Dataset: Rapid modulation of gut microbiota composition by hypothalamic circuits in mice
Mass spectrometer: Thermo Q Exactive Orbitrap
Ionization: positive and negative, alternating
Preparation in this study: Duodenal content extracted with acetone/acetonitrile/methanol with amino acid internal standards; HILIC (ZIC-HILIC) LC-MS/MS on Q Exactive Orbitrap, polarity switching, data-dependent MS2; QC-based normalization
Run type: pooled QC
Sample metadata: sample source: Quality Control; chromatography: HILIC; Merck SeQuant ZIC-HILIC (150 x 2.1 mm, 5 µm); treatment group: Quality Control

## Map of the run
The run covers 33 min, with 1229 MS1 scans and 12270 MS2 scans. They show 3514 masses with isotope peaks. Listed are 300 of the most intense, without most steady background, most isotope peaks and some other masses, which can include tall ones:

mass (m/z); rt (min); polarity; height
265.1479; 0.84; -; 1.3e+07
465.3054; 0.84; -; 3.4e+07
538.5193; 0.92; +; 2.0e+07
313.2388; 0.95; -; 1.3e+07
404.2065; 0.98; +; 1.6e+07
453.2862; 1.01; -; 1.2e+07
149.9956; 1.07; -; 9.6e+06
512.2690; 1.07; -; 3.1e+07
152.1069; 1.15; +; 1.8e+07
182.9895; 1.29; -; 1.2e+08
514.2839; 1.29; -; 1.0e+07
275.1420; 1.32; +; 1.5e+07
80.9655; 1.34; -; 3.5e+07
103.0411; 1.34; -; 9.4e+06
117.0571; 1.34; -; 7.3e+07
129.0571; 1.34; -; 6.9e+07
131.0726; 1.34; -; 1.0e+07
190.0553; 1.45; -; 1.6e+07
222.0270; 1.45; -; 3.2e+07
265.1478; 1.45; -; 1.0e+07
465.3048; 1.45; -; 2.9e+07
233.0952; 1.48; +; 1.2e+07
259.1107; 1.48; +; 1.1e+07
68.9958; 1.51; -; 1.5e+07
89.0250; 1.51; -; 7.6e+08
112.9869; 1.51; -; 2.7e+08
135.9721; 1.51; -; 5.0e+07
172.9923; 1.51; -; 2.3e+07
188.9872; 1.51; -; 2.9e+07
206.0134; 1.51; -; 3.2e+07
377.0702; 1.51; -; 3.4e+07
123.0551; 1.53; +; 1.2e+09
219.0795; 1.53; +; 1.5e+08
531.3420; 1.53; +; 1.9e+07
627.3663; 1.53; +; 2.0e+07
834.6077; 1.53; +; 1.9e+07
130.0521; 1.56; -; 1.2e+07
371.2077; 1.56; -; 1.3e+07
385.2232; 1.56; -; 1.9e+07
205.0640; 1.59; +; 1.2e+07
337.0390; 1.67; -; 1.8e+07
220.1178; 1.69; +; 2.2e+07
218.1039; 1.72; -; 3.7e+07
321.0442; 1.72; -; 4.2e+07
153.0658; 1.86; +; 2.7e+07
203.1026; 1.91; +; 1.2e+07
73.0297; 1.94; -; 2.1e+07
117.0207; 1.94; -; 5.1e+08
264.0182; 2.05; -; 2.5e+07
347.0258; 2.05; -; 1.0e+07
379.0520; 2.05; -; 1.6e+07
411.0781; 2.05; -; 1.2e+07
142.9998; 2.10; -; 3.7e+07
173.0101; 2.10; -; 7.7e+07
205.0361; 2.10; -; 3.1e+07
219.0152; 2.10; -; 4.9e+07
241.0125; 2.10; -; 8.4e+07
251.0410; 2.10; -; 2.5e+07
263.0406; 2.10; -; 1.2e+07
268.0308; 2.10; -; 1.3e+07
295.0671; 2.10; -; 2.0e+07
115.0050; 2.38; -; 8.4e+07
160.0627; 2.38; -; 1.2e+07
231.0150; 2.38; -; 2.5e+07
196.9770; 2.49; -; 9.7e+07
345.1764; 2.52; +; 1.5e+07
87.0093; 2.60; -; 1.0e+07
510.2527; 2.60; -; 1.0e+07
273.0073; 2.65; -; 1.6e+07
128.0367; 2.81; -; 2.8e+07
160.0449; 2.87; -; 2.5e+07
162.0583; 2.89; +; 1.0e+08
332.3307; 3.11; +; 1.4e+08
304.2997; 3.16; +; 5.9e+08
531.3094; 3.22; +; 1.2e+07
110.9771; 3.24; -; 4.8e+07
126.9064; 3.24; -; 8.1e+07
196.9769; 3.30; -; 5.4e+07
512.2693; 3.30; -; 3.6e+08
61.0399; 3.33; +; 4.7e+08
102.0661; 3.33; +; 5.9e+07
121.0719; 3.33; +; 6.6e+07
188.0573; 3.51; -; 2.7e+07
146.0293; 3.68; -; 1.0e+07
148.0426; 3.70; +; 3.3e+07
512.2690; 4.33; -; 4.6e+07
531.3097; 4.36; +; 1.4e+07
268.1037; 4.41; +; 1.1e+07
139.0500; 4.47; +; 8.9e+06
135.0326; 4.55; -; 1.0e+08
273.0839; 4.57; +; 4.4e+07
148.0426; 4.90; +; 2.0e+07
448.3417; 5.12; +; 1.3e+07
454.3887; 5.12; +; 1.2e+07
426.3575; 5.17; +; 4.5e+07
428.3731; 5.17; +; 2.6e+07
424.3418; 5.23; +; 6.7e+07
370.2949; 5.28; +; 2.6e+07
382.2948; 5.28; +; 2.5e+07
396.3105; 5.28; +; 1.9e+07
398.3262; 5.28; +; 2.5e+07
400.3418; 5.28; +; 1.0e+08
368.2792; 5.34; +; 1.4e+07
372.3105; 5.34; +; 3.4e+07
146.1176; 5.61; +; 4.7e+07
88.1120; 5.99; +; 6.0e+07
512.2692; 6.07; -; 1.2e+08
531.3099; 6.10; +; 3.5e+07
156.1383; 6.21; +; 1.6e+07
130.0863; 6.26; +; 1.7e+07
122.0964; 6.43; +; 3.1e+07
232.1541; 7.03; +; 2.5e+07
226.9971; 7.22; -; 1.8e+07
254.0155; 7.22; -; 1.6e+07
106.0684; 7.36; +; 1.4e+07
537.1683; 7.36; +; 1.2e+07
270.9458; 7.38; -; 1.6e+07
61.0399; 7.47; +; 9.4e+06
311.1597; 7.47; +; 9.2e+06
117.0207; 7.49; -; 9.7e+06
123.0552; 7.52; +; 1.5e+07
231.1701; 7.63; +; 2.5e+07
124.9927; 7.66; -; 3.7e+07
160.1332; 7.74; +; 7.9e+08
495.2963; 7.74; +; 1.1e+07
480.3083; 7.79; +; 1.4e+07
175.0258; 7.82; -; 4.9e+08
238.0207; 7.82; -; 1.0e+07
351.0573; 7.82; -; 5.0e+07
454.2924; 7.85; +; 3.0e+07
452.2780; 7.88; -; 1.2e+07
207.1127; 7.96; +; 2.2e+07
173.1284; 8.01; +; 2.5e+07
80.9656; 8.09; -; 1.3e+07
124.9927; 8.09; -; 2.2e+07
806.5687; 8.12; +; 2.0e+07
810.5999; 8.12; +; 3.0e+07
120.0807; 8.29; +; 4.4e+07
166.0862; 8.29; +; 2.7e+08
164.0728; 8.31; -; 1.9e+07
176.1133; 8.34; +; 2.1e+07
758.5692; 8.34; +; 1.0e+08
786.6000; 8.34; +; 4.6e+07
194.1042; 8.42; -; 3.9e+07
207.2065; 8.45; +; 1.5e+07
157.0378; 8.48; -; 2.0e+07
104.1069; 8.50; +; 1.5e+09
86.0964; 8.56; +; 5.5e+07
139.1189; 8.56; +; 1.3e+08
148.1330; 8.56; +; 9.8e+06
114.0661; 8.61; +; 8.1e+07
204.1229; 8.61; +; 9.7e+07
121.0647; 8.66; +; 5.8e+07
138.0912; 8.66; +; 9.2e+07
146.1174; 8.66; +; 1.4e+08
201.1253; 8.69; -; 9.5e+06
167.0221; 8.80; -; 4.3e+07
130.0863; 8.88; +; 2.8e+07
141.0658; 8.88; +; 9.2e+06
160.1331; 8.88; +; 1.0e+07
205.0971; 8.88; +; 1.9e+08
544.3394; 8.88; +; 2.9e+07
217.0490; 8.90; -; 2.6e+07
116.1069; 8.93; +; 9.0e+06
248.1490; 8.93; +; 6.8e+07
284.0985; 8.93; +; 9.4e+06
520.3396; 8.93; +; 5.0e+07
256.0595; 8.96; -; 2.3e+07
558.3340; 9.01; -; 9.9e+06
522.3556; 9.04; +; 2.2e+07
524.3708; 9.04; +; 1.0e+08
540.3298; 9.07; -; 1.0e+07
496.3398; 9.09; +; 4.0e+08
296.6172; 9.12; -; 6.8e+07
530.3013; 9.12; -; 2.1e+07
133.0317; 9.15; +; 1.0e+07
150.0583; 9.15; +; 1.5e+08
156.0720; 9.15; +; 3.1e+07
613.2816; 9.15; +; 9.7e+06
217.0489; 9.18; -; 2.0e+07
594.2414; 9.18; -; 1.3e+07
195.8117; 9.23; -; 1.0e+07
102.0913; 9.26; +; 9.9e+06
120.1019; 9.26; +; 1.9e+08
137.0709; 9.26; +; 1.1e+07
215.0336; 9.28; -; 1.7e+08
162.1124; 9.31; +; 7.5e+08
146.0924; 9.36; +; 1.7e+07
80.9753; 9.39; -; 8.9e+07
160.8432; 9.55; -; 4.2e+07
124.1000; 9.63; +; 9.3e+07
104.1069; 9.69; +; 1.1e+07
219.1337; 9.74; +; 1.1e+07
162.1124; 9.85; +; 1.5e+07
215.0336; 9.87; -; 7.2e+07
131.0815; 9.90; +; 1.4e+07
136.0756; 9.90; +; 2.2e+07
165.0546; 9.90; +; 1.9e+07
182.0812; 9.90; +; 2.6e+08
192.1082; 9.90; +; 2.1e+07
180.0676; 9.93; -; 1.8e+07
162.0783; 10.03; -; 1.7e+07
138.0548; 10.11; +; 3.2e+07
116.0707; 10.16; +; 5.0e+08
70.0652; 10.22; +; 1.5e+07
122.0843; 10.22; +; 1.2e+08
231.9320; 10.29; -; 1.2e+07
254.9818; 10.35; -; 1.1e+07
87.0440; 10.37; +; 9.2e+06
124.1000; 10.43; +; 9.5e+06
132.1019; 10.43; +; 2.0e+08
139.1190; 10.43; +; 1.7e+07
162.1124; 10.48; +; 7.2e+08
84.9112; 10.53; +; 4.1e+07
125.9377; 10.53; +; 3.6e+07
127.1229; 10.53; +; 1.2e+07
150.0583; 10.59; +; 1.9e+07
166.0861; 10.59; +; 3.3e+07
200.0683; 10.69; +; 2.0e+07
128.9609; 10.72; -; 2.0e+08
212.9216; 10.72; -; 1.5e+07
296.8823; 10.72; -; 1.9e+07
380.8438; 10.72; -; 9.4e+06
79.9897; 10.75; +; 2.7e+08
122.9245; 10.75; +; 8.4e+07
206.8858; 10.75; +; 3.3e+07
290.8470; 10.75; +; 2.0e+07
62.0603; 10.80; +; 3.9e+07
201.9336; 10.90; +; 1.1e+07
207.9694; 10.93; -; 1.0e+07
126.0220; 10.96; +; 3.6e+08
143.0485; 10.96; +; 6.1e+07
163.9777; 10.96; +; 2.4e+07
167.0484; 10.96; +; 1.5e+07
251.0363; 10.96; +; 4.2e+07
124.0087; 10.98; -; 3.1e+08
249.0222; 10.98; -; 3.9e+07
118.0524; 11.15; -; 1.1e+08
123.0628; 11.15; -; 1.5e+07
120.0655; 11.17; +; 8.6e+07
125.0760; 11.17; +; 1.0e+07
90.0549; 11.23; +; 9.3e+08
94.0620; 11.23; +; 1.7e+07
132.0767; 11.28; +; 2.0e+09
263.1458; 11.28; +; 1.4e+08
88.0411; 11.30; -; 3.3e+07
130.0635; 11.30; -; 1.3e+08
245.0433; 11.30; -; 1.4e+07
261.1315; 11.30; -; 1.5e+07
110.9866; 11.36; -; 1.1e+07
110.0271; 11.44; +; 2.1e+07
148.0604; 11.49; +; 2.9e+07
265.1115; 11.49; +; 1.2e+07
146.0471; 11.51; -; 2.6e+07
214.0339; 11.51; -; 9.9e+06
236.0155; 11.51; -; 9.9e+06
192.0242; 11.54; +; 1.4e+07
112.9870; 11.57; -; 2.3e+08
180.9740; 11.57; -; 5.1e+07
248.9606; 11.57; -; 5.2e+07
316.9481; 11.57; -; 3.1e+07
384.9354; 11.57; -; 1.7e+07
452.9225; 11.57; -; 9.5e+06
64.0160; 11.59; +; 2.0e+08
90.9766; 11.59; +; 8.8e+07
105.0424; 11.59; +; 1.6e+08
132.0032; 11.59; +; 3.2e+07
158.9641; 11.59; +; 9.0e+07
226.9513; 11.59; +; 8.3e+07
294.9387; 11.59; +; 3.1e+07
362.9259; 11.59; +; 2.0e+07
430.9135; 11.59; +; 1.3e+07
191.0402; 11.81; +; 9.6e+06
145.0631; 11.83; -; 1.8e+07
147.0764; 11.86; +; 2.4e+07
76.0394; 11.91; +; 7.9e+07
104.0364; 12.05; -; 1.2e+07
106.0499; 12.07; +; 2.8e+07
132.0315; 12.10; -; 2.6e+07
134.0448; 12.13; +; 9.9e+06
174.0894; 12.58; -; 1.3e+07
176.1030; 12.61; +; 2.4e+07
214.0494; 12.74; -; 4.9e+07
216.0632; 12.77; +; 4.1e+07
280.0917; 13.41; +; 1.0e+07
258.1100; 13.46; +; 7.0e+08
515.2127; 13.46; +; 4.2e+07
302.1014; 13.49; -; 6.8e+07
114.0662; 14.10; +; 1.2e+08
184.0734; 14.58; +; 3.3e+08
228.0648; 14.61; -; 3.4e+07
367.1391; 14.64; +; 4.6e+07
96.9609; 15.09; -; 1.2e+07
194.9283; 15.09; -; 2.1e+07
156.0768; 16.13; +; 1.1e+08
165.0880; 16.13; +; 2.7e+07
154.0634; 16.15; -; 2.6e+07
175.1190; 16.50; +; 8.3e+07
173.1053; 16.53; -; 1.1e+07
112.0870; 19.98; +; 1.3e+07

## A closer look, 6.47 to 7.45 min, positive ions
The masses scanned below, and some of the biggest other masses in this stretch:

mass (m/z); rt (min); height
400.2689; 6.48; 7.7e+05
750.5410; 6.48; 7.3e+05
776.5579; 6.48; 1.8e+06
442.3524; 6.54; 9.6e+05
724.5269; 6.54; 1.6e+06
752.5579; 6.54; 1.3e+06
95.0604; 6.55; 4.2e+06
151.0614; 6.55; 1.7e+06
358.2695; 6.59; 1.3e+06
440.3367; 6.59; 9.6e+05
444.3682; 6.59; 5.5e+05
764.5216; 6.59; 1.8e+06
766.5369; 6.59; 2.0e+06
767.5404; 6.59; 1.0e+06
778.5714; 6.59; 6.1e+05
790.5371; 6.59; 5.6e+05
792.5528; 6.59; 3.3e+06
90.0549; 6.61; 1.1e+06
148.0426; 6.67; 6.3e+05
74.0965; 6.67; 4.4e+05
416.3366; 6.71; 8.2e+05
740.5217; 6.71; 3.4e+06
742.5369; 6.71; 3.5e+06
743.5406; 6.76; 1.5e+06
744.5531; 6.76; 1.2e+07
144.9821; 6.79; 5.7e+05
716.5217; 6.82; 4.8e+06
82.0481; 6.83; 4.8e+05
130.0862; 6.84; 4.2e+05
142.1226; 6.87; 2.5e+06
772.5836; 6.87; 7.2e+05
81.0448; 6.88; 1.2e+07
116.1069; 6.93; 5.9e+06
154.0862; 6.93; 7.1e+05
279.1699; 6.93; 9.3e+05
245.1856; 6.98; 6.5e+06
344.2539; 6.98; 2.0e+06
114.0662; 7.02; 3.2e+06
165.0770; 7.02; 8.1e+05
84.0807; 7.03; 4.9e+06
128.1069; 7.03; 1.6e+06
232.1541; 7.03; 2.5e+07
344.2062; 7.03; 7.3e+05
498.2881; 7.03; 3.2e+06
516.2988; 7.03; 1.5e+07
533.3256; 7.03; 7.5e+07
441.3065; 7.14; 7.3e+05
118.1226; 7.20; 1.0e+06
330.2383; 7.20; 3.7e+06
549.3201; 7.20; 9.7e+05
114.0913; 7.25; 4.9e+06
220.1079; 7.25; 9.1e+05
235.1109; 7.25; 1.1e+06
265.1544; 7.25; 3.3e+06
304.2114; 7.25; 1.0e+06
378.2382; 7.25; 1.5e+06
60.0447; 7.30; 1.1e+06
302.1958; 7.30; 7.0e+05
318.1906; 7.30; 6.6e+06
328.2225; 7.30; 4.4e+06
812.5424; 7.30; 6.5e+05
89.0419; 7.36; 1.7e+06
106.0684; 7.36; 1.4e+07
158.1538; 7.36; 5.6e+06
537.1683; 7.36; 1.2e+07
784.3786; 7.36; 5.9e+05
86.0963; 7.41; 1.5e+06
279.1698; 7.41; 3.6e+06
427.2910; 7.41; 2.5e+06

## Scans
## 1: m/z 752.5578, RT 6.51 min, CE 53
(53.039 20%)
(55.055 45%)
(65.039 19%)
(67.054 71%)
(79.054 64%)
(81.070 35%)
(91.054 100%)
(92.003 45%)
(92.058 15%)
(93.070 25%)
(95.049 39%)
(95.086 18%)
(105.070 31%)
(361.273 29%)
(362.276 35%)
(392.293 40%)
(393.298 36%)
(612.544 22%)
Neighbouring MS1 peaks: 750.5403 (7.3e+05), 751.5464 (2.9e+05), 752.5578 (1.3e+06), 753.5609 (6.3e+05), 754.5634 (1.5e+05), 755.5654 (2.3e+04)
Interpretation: Composition C43H79NO7P+; not identified further. Confidence 0.97. Class: Glycerophospholipids.
Fragment ions: 392.293 C20H43NO4P+; 105.070 C8H9+; 95.086 C7H11+; 95.049 C6H7O+; 93.070 C7H9+; 91.054 C7H7+; 81.070 C6H9+; 79.054 C6H7+; 67.054 C5H7+; 65.039 C5H5+; 55.055 C4H7+; 53.039 C4H5+

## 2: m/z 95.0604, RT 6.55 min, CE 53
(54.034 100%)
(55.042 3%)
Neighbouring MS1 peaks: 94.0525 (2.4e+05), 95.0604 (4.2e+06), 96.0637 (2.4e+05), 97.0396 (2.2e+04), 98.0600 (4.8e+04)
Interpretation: Composition C5H7N2+; not identified further. Confidence 1.00.
Fragment ions: 54.034 C3H4N+

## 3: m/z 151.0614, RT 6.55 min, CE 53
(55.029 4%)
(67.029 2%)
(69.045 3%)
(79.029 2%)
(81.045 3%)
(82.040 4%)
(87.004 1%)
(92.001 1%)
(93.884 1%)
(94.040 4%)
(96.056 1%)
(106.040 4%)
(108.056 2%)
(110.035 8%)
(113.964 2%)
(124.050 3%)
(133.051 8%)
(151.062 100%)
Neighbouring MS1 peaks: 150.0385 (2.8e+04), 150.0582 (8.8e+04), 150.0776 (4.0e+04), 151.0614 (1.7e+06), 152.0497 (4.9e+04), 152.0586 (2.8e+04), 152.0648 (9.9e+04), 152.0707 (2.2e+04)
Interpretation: Composition C6H7N4O+; not identified further. Confidence 1.00. Class: Imidazopyrimidines.
Fragment ions: 151.062 precursor; 133.051 C6H5N4+; 124.050 C5H6N3O+; 110.035 C4H4N3O+; 108.056 C5H6N3+; 106.040 C5H4N3+; 96.056 C4H6N3+; 94.040 C4H4N3+; 92.001 C4N2O+•; 82.040 C3H4N3+; 81.045 C4H5N2+; 79.029 C4H3N2+; 69.045 C3H5N2+; 67.029 C3H3N2+; 55.029 C2H3N2+

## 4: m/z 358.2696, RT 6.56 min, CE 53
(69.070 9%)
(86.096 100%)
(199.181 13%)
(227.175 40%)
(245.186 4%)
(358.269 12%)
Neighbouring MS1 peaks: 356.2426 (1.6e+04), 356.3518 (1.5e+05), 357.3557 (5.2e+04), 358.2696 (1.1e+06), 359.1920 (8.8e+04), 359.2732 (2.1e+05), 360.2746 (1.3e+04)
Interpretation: Ion C18H36N3O4+, likely [M+H]+ of C18H35N3O4; structure open. Confidence 0.97.
Chance of each structure for C18H35N3O4 [M+H]+: 15% Leu-leu-leu, CC(C)CC(N)C(=O)NC(CC(C)C)C(=O)NC(CC(C)C)C(=O)O; 4% Ile-Ile-Ile, CCC(C)C(N)C(=O)NC(C(=O)NC(C(=O)O)C(C)CC)C(C)CC; 81% not listed
Fragment ions: 358.269 precursor; 227.175 C12H23N2O2+; 199.181 C11H23N2O+; 86.096 C5H12N+; 69.070 C5H9+

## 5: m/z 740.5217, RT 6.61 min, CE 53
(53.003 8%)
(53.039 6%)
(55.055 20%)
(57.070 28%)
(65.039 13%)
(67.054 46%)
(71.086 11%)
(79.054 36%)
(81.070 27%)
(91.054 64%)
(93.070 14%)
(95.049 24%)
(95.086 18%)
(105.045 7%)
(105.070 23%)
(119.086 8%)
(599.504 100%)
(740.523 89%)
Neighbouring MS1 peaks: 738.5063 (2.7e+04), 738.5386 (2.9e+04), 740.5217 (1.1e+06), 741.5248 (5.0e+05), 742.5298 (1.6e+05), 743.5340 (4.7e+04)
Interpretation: Fragments are those of a phosphatidylethanolamine. Mass fits PE 36:4, C41H74NO8P, as [M+H]+.
Fragment ions: 740.523 precursor; 599.504 C39H67O4+; 119.086 C9H11+; 105.070 C8H9+; 95.086 C7H11+; 95.049 C6H7O+; 93.070 C7H9+; 91.054 C7H7+; 81.070 C6H9+; 79.054 C6H7+; 71.086 C5H11+; 67.054 C5H7+; 65.039 C5H5+; 57.070 C4H9+; 55.055 C4H7+; 53.039 C4H5+; 53.003 C3HO+

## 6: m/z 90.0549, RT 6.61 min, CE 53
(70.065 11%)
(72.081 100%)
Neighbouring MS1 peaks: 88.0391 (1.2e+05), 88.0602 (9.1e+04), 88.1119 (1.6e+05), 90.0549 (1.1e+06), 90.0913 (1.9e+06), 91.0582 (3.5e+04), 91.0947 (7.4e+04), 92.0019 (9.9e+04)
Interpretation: Composition C3H8NO2+; not identified further. Some main peaks are unassigned, so the spectrum may be mixed. The spectrum may be mixed.

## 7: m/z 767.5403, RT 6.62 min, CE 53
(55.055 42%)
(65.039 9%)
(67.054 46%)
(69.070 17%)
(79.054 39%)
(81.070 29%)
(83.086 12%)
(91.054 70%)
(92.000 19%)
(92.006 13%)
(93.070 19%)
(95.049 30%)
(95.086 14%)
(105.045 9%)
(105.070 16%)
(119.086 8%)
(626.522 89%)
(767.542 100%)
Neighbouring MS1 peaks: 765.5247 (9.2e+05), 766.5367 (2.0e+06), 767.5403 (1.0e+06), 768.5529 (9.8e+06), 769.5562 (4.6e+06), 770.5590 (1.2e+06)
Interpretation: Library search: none. No formula scored well. Losses from the precursor: C2H8NO4P to 626.522. By mass alone: 105.070 C8H9+, 105.045 C6H5N2+, 95.086 C7H11+, 95.049 C6H7O+, 93.070 C7H9+, 91.054 C7H7+, 83.086 C6H11+, 81.070 C6H9+, 79.054 C6H7+, 69.070 C5H9+, 67.054 C5H7+, 65.039 C5H5+, 55.055 C4H7+. Commonly read as 91.054 (benzyl or tropylium), though other structures fit.

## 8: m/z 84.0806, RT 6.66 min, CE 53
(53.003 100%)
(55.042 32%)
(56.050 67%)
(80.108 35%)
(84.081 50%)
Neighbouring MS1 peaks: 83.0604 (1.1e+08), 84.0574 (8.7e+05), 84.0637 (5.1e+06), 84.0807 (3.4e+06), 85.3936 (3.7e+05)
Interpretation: Best ion formula, uncertain: C5H10N+. The spectrum may be mixed.

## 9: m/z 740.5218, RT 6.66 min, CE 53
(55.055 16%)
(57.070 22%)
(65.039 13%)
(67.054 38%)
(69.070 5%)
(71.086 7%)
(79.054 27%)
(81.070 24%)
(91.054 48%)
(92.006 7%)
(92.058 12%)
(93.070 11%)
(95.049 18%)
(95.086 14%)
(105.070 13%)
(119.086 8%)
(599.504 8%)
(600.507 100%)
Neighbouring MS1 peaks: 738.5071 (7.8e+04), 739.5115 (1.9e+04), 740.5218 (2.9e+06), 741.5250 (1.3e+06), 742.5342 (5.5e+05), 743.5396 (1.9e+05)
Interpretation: Composition C41H75NO8P+; not identified further. Confidence 0.92. Class: Glycerophospholipids.
Fragment ions: 599.504 C39H67O4+; 119.086 C9H11+; 105.070 C8H9+; 95.086 C7H11+; 95.049 C6H7O+; 93.070 C7H9+; 91.054 C7H7+; 81.070 C6H9+; 79.054 C6H7+; 71.086 C5H11+; 69.070 C5H9+; 67.054 C5H7+; 65.039 C5H5+; 57.070 C4H9+; 55.055 C4H7+

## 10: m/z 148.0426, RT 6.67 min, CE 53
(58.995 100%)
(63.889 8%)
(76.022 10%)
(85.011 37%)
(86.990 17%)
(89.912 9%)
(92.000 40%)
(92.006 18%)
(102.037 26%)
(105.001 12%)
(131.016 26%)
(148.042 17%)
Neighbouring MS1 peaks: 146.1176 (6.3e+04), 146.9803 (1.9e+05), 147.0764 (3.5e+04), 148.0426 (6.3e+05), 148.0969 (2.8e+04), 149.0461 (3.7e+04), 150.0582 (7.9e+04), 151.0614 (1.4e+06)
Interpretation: [M+H]+ of C5H9NO2S; best candidate, uncertain: 2-methyl-1,3-thiazolidine-4-carboxylic acid, CC1NC(C(=O)O)CS1. Confidence 0.68. Class: Carboxylic acids and derivatives.
Chance of each structure for C5H9NO2S [M+H]+: 68% 2-methyl-1,3-thiazolidine-4-carboxylic acid, CC1NC(C(=O)O)CS1; 32% not listed
Fragment ions: 148.042 precursor; 131.016 C5H7O2S+; 105.001 C3H5O2S+; 102.037 C4H8NS+; 86.990 C3H3OS+; 85.011 C4H5S+; 76.022 C2H6NS+; 58.995 C2H3S+

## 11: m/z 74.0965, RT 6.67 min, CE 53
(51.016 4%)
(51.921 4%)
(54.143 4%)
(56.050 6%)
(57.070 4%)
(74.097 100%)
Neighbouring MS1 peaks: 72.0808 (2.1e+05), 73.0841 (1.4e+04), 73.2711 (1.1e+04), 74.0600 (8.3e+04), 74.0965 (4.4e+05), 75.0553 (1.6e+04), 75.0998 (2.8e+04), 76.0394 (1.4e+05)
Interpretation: Composition C4H12N+; not identified further.

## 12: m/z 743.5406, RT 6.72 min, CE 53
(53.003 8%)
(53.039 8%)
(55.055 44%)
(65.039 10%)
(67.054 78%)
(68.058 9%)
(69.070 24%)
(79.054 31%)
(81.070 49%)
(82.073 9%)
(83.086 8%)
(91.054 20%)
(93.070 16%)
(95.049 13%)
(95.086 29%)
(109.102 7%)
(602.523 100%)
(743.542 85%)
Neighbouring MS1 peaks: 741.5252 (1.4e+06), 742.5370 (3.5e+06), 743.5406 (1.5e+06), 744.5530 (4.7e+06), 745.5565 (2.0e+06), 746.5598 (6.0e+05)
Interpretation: Composition C41H77NO8P+; not identified further. Confidence 0.98. Class: Glycerophospholipids. The selected precursor is its M+1 isotope peak.

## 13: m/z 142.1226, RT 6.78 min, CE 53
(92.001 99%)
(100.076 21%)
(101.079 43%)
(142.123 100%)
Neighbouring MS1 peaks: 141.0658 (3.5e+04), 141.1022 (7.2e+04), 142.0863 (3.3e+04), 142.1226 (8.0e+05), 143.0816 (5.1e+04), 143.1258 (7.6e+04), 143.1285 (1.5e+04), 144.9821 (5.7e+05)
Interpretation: Best ion formula, uncertain: C8H16NO+. Some main peaks are unassigned, so the spectrum may be mixed.

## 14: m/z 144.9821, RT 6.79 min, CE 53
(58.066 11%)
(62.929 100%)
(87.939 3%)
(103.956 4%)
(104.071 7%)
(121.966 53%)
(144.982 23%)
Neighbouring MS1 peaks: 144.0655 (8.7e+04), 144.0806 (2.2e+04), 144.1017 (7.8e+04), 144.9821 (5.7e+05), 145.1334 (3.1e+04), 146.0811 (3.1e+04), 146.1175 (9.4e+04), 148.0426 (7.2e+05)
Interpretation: Reads as inorganic or metal-containing ion. Confidence 0.80.

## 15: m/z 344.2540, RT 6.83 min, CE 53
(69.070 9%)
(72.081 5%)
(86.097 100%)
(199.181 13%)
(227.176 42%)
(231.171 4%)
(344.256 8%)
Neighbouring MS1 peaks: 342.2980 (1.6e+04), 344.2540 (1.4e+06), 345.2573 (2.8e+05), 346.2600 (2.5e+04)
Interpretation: Ion C17H34N3O4+, likely [M+H]+ of C17H33N3O4; structure open. Confidence 1.00.
Chance of each structure for C17H33N3O4 [M+H]+: 18% Ile-Ile-Val, CCC(C)C(N)C(=O)NC(C(=O)NC(C(=O)O)C(C)C)C(C)CC; 7% Leu-Ile-Val, CCC(C)C(NC(=O)C(N)CC(C)C)C(=O)NC(C(=O)O)C(C)C; 7% Ile-Leu-Val, CCC(C)C(N)C(=O)NC(CC(C)C)C(=O)NC(C(=O)O)C(C)C; 5% Leu-Leu-Val, CC(C)CC(N)C(=O)NC(CC(C)C)C(=O)NC(C(=O)O)C(C)C; 63% not listed
Fragment ions: 344.256 precursor; 227.176 C12H23N2O2+; 199.181 C11H23N2O+; 86.097 C5H12N+; 72.081 C4H10N+; 69.070 C5H9+

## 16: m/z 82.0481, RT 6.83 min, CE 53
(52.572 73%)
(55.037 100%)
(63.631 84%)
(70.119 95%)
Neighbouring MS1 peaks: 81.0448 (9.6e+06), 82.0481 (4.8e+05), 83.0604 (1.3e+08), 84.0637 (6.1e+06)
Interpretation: Composition C4H5N2+; not identified further. The selected precursor is its M+1 isotope peak.

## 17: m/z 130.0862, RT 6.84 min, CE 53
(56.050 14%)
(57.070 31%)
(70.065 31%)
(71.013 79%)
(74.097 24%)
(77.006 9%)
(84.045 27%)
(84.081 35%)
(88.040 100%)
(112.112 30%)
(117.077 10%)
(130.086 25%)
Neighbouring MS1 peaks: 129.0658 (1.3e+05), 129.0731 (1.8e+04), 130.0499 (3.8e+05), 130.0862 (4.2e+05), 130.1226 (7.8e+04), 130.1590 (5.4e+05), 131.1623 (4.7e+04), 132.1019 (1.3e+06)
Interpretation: Ion C6H12NO2+, likely [M+H]+ of C6H11NO2; structure open. Confidence 0.90. The spectrum may be mixed.
Chance of each structure for C6H11NO2 [M+H]+: 9% CC(C)NC(=O)C=CO (in silico); 3% 3-propoxyprop-2-enamide, CCCOC=CC(N)=O; 3% 3-hydroxy-N-propylprop-2-enamide, CCCNC(=O)C=CO; 85% not listed
Fragment ions: 130.086 precursor; 88.040 C3H6NO2+; 84.081 C5H10N+; 84.045 C4H6NO+; 74.097 C4H12N+; 71.013 C3H3O2+; 70.065 C4H8N+; 57.070 C4H9+; 56.050 C3H6N+

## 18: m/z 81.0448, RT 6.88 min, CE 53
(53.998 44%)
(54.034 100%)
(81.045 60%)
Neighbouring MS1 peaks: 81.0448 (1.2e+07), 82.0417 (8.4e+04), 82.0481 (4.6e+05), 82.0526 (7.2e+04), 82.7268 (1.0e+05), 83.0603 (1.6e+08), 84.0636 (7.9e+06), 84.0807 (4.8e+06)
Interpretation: Ion C4H5N2+, likely [M+H]+ of C4H4N2; structure open. Confidence 0.88.
Chance of each structure for C4H4N2 [M+H]+: 29% Pyrimidine, c1cncnc1; 7% Pyridazine, c1ccnnc1; 7% Pyrazine, c1cnccn1; 57% not listed
Fragment ions: 81.045 precursor; 54.034 C3H4N+

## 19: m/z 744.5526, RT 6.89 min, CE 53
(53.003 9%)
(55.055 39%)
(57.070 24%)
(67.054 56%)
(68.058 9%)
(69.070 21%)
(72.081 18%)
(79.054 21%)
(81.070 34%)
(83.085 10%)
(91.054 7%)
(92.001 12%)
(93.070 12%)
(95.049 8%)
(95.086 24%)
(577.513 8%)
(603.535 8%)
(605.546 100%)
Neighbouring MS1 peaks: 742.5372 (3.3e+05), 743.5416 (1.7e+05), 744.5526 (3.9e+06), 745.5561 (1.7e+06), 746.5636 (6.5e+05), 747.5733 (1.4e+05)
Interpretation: Composition C41H79NO8P+; not identified further. Confidence 0.92. Class: Glycerophospholipids.
Fragment ions: 603.535 C39H71O4+; 95.086 C7H11+; 95.049 C6H7O+; 93.070 C7H9+; 91.054 C7H7+; 83.085 C6H11+; 81.070 C6H9+; 79.054 C6H7+; 72.081 C4H10N+; 69.070 C5H9+; 67.054 C5H7+; 57.070 C4H9+; 55.055 C4H7+; 53.003 C3HO+

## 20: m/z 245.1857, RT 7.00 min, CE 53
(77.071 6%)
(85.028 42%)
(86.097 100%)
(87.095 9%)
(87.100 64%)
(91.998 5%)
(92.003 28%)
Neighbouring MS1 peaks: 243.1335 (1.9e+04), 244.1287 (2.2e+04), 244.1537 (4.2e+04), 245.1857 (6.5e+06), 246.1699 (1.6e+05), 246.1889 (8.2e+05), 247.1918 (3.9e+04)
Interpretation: Best ion formula, uncertain: C12H25N2O3+. Confidence 0.77.
Chance of each structure for C12H24N2O3 [M+H]+: 15% Leucylleucine, CC(C)CC(N)C(=O)NC(CC(C)C)C(=O)O; 85% not listed
Fragment ions: 86.097 C5H12N+; 85.028 C4H5O2+; 77.071 C2H9N2O+

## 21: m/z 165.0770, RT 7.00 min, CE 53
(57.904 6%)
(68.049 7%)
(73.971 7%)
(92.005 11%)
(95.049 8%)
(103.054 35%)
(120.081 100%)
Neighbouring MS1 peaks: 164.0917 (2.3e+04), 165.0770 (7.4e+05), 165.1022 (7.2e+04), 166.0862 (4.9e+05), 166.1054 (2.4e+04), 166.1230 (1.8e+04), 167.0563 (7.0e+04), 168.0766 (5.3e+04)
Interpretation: Composition C7H9N4O+; not identified further. This scan alone may not settle the call. Some main peaks are unassigned, so the spectrum may be mixed.

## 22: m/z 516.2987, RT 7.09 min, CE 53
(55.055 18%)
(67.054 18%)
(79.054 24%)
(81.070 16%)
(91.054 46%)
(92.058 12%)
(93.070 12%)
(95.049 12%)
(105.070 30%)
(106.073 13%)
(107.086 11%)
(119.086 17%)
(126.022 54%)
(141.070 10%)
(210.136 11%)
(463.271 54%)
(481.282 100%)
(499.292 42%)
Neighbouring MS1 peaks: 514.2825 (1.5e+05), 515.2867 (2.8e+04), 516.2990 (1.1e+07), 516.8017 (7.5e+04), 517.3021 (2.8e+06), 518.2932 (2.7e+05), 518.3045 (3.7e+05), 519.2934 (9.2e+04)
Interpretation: Composition C26H46NO7S+; not identified further. Confidence 0.92. Class: Steroids and steroid derivatives.
Fragment ions: 141.070 C11H9+; 126.022 C2H8NO3S+; 119.086 C9H11+; 107.086 C8H11+; 105.070 C8H9+; 95.049 C6H7O+; 93.070 C7H9+; 91.054 C7H7+; 81.070 C6H9+; 79.054 C6H7+; 67.054 C5H7+; 55.055 C4H7+

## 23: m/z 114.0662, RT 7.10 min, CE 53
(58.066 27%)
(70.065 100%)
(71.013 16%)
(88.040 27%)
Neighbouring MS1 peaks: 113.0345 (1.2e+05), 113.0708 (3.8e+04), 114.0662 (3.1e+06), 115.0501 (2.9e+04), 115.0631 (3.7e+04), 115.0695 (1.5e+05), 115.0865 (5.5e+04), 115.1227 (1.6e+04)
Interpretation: Ion C4H8N3O+, likely [M+H]+ of C4H7N3O; structure open.

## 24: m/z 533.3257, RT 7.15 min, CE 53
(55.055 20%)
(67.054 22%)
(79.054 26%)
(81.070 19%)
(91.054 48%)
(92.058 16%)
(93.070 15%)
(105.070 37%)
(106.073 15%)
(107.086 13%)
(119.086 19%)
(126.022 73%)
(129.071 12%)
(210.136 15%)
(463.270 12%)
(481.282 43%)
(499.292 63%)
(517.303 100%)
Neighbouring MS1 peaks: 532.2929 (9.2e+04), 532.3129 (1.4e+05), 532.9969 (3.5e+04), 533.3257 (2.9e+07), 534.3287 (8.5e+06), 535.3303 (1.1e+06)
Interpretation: Best ion formula, uncertain: C26H49N2O7S+. Confidence 0.71.
Fragment ions: 210.136 C11H18N2O2+•; 126.022 C2H8NO3S+; 119.086 C9H11+; 107.086 C8H11+; 105.070 C8H9+; 93.070 C7H9+; 91.054 C7H7+; 81.070 C6H9+; 79.054 C6H7+; 67.054 C5H7+; 55.055 C4H7+

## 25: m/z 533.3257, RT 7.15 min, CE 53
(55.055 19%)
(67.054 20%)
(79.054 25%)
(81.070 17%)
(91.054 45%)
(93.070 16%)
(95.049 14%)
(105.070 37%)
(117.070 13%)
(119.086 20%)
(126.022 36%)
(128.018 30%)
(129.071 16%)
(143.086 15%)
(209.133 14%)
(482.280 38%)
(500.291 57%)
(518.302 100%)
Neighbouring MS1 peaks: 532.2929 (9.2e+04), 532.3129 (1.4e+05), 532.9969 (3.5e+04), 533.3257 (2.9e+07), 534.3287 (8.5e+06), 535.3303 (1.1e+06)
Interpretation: Tentatively Taurocholic acid, CC(CCC(=O)NCCS(=O)(=O)O)C1CCC2C3C(O)CC4CC(O)CCC4(C)C3CC(O)C12C or a related isomer (C26H45NO7S, [M+NH4]+). Confidence 0.52.
Fragment ions: 518.302 C25H46N2O7S+•; 500.291 C25H44N2O6S+•; 143.086 C11H11+; 129.071 C10H9+; 126.022 C2H8NO3S+; 119.086 C9H11+; 117.070 C9H9+; 105.070 C8H9+; 95.049 C6H7O+; 93.070 C7H9+; 91.054 C7H7+; 81.070 C6H9+; 79.054 C6H7+; 67.054 C5H7+; 55.055 C4H7+

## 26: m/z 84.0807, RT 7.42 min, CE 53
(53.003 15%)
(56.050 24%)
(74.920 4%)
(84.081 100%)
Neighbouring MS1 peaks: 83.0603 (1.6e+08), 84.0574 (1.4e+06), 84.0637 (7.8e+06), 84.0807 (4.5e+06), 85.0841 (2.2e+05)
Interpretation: Ion C5H10N+, likely [M+H]+ of C5H9N; structure open. Confidence 0.77. The spectrum may be mixed.
Chance of each structure for C5H9N [M+H]+: 17% Pentanenitrile, CCCCC#N; 4% 2-Methylbutyronitrile, CCC(C)C#N; 79% not listed
Fragment ions: 84.081 precursor; 56.050 C3H6N+

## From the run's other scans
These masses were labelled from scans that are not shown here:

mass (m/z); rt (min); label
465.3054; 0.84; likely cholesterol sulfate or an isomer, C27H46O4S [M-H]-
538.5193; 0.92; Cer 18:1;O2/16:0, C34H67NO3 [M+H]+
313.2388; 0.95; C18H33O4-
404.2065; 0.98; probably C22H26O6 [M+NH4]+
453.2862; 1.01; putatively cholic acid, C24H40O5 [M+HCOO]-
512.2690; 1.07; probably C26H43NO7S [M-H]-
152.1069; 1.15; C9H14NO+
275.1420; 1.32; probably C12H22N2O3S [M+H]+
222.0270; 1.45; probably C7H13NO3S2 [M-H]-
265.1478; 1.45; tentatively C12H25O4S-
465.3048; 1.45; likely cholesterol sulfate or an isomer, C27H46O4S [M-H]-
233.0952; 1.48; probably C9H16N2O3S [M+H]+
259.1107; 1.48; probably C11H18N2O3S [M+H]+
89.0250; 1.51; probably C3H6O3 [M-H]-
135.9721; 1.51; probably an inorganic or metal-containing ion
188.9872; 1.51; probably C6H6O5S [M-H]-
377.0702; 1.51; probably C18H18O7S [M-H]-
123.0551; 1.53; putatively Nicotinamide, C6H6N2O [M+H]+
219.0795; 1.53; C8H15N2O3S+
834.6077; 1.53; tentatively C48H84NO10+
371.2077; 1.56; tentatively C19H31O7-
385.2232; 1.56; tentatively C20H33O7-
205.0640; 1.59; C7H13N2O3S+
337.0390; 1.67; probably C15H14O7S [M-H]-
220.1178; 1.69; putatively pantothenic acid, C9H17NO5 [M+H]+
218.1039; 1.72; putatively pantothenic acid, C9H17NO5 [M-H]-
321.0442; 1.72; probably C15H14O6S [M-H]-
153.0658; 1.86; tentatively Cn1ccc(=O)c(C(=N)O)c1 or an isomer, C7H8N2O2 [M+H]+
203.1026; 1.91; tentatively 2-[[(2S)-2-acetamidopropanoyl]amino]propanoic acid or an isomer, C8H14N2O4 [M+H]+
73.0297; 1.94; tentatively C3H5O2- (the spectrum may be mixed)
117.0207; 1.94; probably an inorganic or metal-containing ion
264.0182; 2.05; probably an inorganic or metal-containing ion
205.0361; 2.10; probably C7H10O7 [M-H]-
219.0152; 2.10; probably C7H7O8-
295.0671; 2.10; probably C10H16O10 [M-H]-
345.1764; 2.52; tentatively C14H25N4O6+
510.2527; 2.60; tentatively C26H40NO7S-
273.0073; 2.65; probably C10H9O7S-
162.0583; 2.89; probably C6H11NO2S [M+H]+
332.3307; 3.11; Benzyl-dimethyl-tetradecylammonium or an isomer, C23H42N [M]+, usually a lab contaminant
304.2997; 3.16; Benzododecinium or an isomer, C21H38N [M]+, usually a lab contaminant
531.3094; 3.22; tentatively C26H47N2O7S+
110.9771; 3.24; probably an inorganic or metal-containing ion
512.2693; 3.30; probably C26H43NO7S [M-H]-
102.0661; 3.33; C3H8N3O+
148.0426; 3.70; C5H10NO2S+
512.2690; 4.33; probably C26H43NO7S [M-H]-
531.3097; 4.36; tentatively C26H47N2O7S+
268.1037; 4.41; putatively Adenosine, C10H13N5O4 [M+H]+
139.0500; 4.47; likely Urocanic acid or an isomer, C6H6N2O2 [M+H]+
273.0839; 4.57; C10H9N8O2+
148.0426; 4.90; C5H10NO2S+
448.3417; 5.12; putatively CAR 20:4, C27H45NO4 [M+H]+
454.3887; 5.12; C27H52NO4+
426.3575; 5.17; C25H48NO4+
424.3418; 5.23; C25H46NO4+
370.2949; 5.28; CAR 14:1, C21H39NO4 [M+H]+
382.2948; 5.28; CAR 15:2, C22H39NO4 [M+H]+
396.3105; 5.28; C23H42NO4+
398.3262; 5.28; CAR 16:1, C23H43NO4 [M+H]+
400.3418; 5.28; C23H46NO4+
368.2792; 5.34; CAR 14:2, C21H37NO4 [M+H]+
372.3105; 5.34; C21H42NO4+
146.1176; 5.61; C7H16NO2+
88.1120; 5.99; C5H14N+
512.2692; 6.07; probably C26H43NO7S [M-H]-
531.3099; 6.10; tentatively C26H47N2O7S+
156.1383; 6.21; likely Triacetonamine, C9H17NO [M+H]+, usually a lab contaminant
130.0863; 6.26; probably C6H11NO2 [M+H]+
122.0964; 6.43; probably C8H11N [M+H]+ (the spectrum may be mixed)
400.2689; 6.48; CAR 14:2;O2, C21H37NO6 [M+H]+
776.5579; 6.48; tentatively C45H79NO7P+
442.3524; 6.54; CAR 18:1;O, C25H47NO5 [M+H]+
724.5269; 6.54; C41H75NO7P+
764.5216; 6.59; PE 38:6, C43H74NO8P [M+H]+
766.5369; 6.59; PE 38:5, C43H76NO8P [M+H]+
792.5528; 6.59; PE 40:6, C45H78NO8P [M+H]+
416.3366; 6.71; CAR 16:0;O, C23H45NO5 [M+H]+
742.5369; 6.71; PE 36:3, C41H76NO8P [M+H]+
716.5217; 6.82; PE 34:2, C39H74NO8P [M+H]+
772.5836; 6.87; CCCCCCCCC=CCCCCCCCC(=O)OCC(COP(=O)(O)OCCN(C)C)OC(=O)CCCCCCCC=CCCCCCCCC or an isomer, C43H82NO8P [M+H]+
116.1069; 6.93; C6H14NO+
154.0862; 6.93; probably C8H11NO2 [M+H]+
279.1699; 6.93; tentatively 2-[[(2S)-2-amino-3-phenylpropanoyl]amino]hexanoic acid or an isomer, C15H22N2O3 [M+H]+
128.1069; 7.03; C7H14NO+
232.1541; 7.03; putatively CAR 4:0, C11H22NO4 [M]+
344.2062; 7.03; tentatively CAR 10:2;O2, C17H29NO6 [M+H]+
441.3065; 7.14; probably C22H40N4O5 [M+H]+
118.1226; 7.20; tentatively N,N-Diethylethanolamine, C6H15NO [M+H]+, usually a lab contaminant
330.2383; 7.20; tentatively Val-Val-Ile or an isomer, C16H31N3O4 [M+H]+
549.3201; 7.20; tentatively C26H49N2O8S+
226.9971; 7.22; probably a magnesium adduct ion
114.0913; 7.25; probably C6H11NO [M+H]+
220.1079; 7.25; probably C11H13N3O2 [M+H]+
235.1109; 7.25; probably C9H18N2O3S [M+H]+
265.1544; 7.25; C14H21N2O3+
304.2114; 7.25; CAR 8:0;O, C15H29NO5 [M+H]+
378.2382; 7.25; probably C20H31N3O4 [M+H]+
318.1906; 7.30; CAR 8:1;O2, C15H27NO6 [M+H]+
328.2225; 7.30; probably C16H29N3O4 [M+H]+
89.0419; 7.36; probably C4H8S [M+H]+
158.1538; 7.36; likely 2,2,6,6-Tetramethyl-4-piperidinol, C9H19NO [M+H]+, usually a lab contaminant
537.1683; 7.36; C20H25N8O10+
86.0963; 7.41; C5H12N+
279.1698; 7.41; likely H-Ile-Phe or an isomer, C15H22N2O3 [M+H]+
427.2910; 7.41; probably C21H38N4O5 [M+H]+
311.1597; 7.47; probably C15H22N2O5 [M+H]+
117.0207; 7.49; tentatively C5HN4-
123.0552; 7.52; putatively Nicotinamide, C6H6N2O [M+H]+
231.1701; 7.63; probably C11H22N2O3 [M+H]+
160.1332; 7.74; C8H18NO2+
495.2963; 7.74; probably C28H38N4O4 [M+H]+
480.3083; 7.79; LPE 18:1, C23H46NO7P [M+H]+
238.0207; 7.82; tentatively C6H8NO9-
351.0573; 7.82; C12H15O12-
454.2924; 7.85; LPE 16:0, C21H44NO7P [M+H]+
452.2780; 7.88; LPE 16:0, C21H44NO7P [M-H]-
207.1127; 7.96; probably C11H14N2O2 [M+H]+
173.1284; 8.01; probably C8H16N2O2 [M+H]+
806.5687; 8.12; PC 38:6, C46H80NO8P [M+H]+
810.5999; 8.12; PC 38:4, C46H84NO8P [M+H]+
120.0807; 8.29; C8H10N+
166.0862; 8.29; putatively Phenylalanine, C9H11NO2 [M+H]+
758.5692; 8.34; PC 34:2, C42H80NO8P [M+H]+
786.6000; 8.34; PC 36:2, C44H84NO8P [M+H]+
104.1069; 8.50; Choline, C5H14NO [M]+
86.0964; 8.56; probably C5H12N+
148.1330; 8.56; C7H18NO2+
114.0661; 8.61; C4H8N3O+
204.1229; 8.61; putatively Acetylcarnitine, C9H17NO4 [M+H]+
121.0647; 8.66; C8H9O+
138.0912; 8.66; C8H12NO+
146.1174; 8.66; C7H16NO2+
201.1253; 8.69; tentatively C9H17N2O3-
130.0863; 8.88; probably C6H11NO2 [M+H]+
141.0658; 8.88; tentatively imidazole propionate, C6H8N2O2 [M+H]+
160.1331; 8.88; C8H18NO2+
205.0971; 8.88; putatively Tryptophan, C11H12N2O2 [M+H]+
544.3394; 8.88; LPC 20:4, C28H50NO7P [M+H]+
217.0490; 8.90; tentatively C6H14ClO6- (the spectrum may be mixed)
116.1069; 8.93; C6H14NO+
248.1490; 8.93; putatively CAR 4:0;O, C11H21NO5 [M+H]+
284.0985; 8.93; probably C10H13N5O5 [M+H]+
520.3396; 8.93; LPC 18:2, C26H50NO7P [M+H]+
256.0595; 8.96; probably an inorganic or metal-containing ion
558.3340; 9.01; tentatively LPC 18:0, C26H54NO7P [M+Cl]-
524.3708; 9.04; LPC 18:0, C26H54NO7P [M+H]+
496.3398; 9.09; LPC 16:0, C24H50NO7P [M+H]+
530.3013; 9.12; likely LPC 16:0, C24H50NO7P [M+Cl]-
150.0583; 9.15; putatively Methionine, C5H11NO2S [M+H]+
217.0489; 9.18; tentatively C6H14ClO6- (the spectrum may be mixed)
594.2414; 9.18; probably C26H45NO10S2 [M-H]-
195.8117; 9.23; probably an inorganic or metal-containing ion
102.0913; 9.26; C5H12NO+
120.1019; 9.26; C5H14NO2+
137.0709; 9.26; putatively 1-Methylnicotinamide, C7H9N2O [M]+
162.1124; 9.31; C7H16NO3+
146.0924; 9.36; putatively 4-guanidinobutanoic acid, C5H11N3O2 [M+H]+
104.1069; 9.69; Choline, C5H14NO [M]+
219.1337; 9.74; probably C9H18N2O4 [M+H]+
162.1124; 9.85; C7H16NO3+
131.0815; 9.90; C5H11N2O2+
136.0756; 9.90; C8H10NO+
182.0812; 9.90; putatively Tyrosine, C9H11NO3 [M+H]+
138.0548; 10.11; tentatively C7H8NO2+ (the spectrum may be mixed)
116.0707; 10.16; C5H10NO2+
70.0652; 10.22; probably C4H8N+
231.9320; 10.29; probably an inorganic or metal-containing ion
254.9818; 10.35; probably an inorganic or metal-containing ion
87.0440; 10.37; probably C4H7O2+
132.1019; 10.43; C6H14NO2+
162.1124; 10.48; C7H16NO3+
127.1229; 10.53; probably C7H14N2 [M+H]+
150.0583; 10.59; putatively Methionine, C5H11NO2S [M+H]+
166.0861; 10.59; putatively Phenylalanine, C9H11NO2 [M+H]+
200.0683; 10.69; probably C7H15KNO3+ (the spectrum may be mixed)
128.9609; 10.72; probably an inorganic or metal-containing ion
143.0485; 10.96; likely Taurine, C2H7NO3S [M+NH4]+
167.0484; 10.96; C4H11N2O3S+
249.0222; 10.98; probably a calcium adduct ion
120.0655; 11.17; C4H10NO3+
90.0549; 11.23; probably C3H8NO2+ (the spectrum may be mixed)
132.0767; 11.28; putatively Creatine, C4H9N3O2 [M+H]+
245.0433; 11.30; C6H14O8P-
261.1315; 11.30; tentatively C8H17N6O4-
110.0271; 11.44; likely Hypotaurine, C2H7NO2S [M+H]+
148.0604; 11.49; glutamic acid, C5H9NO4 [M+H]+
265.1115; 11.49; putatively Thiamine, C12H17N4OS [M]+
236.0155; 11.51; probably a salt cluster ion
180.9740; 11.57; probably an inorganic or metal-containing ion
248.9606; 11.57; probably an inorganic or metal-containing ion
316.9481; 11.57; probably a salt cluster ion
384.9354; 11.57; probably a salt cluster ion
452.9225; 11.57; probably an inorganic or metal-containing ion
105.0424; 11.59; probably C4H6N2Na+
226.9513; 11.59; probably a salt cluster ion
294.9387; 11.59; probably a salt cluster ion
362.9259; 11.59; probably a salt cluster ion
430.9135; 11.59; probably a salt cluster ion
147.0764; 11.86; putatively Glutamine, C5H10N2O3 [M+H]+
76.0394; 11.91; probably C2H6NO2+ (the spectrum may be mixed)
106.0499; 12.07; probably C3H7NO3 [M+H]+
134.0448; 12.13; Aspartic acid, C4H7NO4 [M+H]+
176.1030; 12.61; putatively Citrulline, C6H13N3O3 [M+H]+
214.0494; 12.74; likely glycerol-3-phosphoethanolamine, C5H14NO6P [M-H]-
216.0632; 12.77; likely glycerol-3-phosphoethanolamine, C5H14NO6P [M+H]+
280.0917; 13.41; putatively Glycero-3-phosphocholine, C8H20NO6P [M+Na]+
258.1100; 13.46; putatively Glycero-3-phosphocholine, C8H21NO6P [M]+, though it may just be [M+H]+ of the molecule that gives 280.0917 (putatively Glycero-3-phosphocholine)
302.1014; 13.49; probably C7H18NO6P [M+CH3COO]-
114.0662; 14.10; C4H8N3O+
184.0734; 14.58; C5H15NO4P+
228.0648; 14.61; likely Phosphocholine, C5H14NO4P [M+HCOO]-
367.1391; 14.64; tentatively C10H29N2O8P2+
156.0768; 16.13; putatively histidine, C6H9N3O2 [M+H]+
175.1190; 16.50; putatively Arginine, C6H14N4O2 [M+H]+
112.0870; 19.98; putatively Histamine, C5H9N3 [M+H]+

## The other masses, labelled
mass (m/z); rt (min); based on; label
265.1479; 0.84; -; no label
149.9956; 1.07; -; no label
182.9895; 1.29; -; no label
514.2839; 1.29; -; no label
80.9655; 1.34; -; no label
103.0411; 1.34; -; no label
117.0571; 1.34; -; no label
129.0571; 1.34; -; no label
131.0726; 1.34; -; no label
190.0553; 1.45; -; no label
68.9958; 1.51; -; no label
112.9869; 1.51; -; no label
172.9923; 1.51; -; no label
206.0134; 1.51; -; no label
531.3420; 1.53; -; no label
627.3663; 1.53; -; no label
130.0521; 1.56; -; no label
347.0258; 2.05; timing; probably [2M-H]- of the molecule that gives 219.0152 (C6H6O6)
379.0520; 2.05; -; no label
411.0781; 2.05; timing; probably [2M-H]- of the molecule that gives 205.0361 (C7H10O7)
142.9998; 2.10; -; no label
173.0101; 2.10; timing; probably [M-H]- of the molecule that gives 219.0152 (C6H6O6)
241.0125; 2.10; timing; probably [M+Cl]- of the molecule that gives 205.0361 (C7H10O7)
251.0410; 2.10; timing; probably [M+HCOO]- of the molecule that gives 205.0361 (C7H10O7)
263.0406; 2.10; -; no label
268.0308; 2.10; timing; probably [M+NO3]- of the molecule that gives 205.0361 (C7H10O7)
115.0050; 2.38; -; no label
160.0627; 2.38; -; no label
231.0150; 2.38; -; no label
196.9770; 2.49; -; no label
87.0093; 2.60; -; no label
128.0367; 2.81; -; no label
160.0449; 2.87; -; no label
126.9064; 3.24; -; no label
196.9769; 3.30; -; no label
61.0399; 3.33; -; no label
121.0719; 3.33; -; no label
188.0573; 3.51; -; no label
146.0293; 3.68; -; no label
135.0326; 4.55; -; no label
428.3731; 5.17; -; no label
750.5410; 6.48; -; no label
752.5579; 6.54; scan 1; C43H79NO7P+
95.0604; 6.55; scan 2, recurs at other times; C5H7N2+ (perhaps background, or a peak's tail)
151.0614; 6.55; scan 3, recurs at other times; C6H7N4O+ (perhaps background, or a peak's tail)
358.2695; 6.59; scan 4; probably C18H35N3O4 [M+H]+
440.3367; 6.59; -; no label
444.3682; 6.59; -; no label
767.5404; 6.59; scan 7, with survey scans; probably an isotope peak of 766.5369
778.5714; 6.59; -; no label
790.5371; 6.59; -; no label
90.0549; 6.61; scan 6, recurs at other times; probably C3H8NO2+ (the spectrum may be mixed) (perhaps background, or a peak's tail)
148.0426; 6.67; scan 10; tentatively 2-methyl-1,3-thiazolidine-4-carboxylic acid, C5H9NO2S [M+H]+
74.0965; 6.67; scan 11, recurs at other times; probably C4H12N+ (perhaps background, or a peak's tail)
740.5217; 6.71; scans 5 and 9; PE 36:4, C41H74NO8P [M+H]+
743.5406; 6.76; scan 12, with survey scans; probably an isotope peak of 742.5369
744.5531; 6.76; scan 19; C41H79NO8P+
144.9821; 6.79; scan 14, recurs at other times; probably an inorganic or metal-containing ion (perhaps background, or a peak's tail)
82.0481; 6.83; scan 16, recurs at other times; perhaps an isotope peak of C4H5N2+ (perhaps background, or a peak's tail)
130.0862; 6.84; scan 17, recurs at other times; probably C6H11NO2 [M+H]+ (the spectrum may be mixed) (perhaps background, or a peak's tail)
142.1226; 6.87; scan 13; tentatively C8H16NO+ (the spectrum may be mixed)
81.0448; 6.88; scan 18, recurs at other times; probably C4H4N2 [M+H]+ (perhaps background, or a peak's tail)
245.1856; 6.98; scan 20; tentatively C12H25N2O3+
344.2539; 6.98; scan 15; probably C17H33N3O4 [M+H]+
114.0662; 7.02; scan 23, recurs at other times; probably C4H7N3O [M+H]+ (perhaps background, or a peak's tail)
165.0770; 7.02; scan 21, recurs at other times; probably C7H9N4O+ (the spectrum may be mixed) (perhaps background, or a peak's tail)
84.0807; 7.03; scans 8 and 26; probably C5H9N [M+H]+ (the spectrum may be mixed)
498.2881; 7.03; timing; probably [M+H-H2O]+ of the molecule that gives 533.3256 (tentatively Taurocholic acid or an isomer)
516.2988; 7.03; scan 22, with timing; probably [M+H]+ of the molecule that gives 533.3256 (tentatively Taurocholic acid or an isomer)
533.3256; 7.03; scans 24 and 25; tentatively Taurocholic acid or an isomer, C26H45NO7S [M+NH4]+
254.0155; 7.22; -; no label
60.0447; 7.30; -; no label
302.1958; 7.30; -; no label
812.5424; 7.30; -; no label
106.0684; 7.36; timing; probably [M+NH4]+ of the molecule that gives 89.0419 (C4H8S)
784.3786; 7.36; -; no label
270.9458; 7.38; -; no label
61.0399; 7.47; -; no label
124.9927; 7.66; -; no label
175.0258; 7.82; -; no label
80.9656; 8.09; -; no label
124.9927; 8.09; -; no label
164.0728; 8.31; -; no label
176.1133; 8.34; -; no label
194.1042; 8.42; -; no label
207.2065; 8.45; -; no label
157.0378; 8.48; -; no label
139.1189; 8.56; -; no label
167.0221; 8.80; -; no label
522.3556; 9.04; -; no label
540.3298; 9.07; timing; probably [M+HCOO]- of the molecule that gives 530.3013 (likely LPC 16:0)
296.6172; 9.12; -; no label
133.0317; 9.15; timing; probably [M+H-NH3]+ of the molecule that gives 150.0583 (putatively Methionine)
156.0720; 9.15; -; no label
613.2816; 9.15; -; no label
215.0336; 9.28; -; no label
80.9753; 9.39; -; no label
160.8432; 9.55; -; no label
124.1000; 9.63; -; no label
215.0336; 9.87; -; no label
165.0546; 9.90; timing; probably [M+H-NH3]+ of the molecule that gives 182.0812 (putatively Tyrosine)
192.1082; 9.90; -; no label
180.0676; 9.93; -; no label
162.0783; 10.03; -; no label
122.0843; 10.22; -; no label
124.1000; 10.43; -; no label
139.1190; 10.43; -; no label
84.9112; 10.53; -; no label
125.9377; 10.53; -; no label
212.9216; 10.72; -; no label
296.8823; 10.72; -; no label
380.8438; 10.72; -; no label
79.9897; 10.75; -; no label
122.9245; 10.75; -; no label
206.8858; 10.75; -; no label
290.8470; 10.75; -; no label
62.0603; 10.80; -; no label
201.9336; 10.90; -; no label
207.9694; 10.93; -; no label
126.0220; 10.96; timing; probably [M+H]+ of the molecule that gives 143.0485 (likely Taurine)
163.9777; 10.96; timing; probably [M+K]+ of the molecule that gives 143.0485 (likely Taurine)
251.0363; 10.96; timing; probably [2M+H]+ of the molecule that gives 143.0485 (likely Taurine)
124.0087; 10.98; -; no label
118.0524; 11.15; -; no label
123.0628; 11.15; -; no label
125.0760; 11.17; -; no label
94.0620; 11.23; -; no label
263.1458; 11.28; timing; probably [2M+H]+ of the molecule that gives 132.0767 (putatively Creatine)
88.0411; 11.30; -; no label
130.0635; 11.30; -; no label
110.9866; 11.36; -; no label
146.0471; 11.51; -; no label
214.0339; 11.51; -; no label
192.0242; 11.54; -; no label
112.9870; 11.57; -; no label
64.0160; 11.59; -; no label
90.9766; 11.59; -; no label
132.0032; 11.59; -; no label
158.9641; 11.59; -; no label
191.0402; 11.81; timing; probably [M+2Na-H]+ of the molecule that gives 147.0764 (putatively Glutamine)
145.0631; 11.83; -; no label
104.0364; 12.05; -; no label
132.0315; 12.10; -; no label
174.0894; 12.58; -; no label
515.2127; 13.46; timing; probably [2M+H]+ of the molecule that gives 280.0917 (putatively Glycero-3-phosphocholine)
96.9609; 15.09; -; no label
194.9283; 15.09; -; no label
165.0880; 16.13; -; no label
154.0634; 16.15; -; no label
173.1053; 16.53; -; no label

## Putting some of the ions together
- At 2.10 min, 5 masses probably come from one molecule, C7H10O7: 205.0361 [M-H]-, 251.0410 [M+HCOO]-, 241.0125 [M+Cl]-, 268.0308 [M+NO3]- and 411.0781 [2M-H]-.
- At 2.10 min, 3 masses probably come from one molecule, C6H6O6: 219.0152 [M+HCOO]-, 173.0101 [M-H]- and 347.0258 [2M-H]-.
- At 7.03 min, 3 masses probably come from one molecule, tentatively Taurocholic acid or an isomer (C26H45NO7S): 533.3256 [M+NH4]+, 516.2988 [M+H]+ and 498.2881 [M+H-H2O]+.
- At 7.36 min, 2 masses probably come from one molecule, C4H8S: 89.0419 [M+H]+ and 106.0684 [M+NH4]+.
- At 9.12 min, 2 masses probably come from one molecule, likely LPC 16:0 (C24H50NO7P): 530.3013 [M+Cl]- and 540.3298 [M+HCOO]-.
- At 9.15 min, 2 masses probably come from one molecule, putatively Methionine (C5H11NO2S): 150.0583 [M+H]+ and 133.0317 [M+H-NH3]+.
- At 9.90 min, 2 masses probably come from one molecule, putatively Tyrosine (C9H11NO3): 182.0812 [M+H]+ and 165.0546 [M+H-NH3]+.
- At 10.96 min, 4 masses probably come from one molecule, likely Taurine (C2H7NO3S): 143.0485 [M+NH4]+, 126.0220 [M+H]+, 163.9777 [M+K]+ and 251.0363 [2M+H]+.
- At 11.28 min, 2 masses probably come from one molecule, putatively Creatine (C4H9N3O2): 132.0767 [M+H]+ and 263.1458 [2M+H]+.
- At 11.86 min, 2 masses probably come from one molecule, putatively Glutamine (C5H10N2O3): 147.0764 [M+H]+ and 191.0402 [M+2Na-H]+.
- At 13.41 min, 2 masses probably come from one molecule, putatively Glycero-3-phosphocholine (C8H20NO6P): 280.0917 [M+Na]+ and 515.2127 [2M+H]+.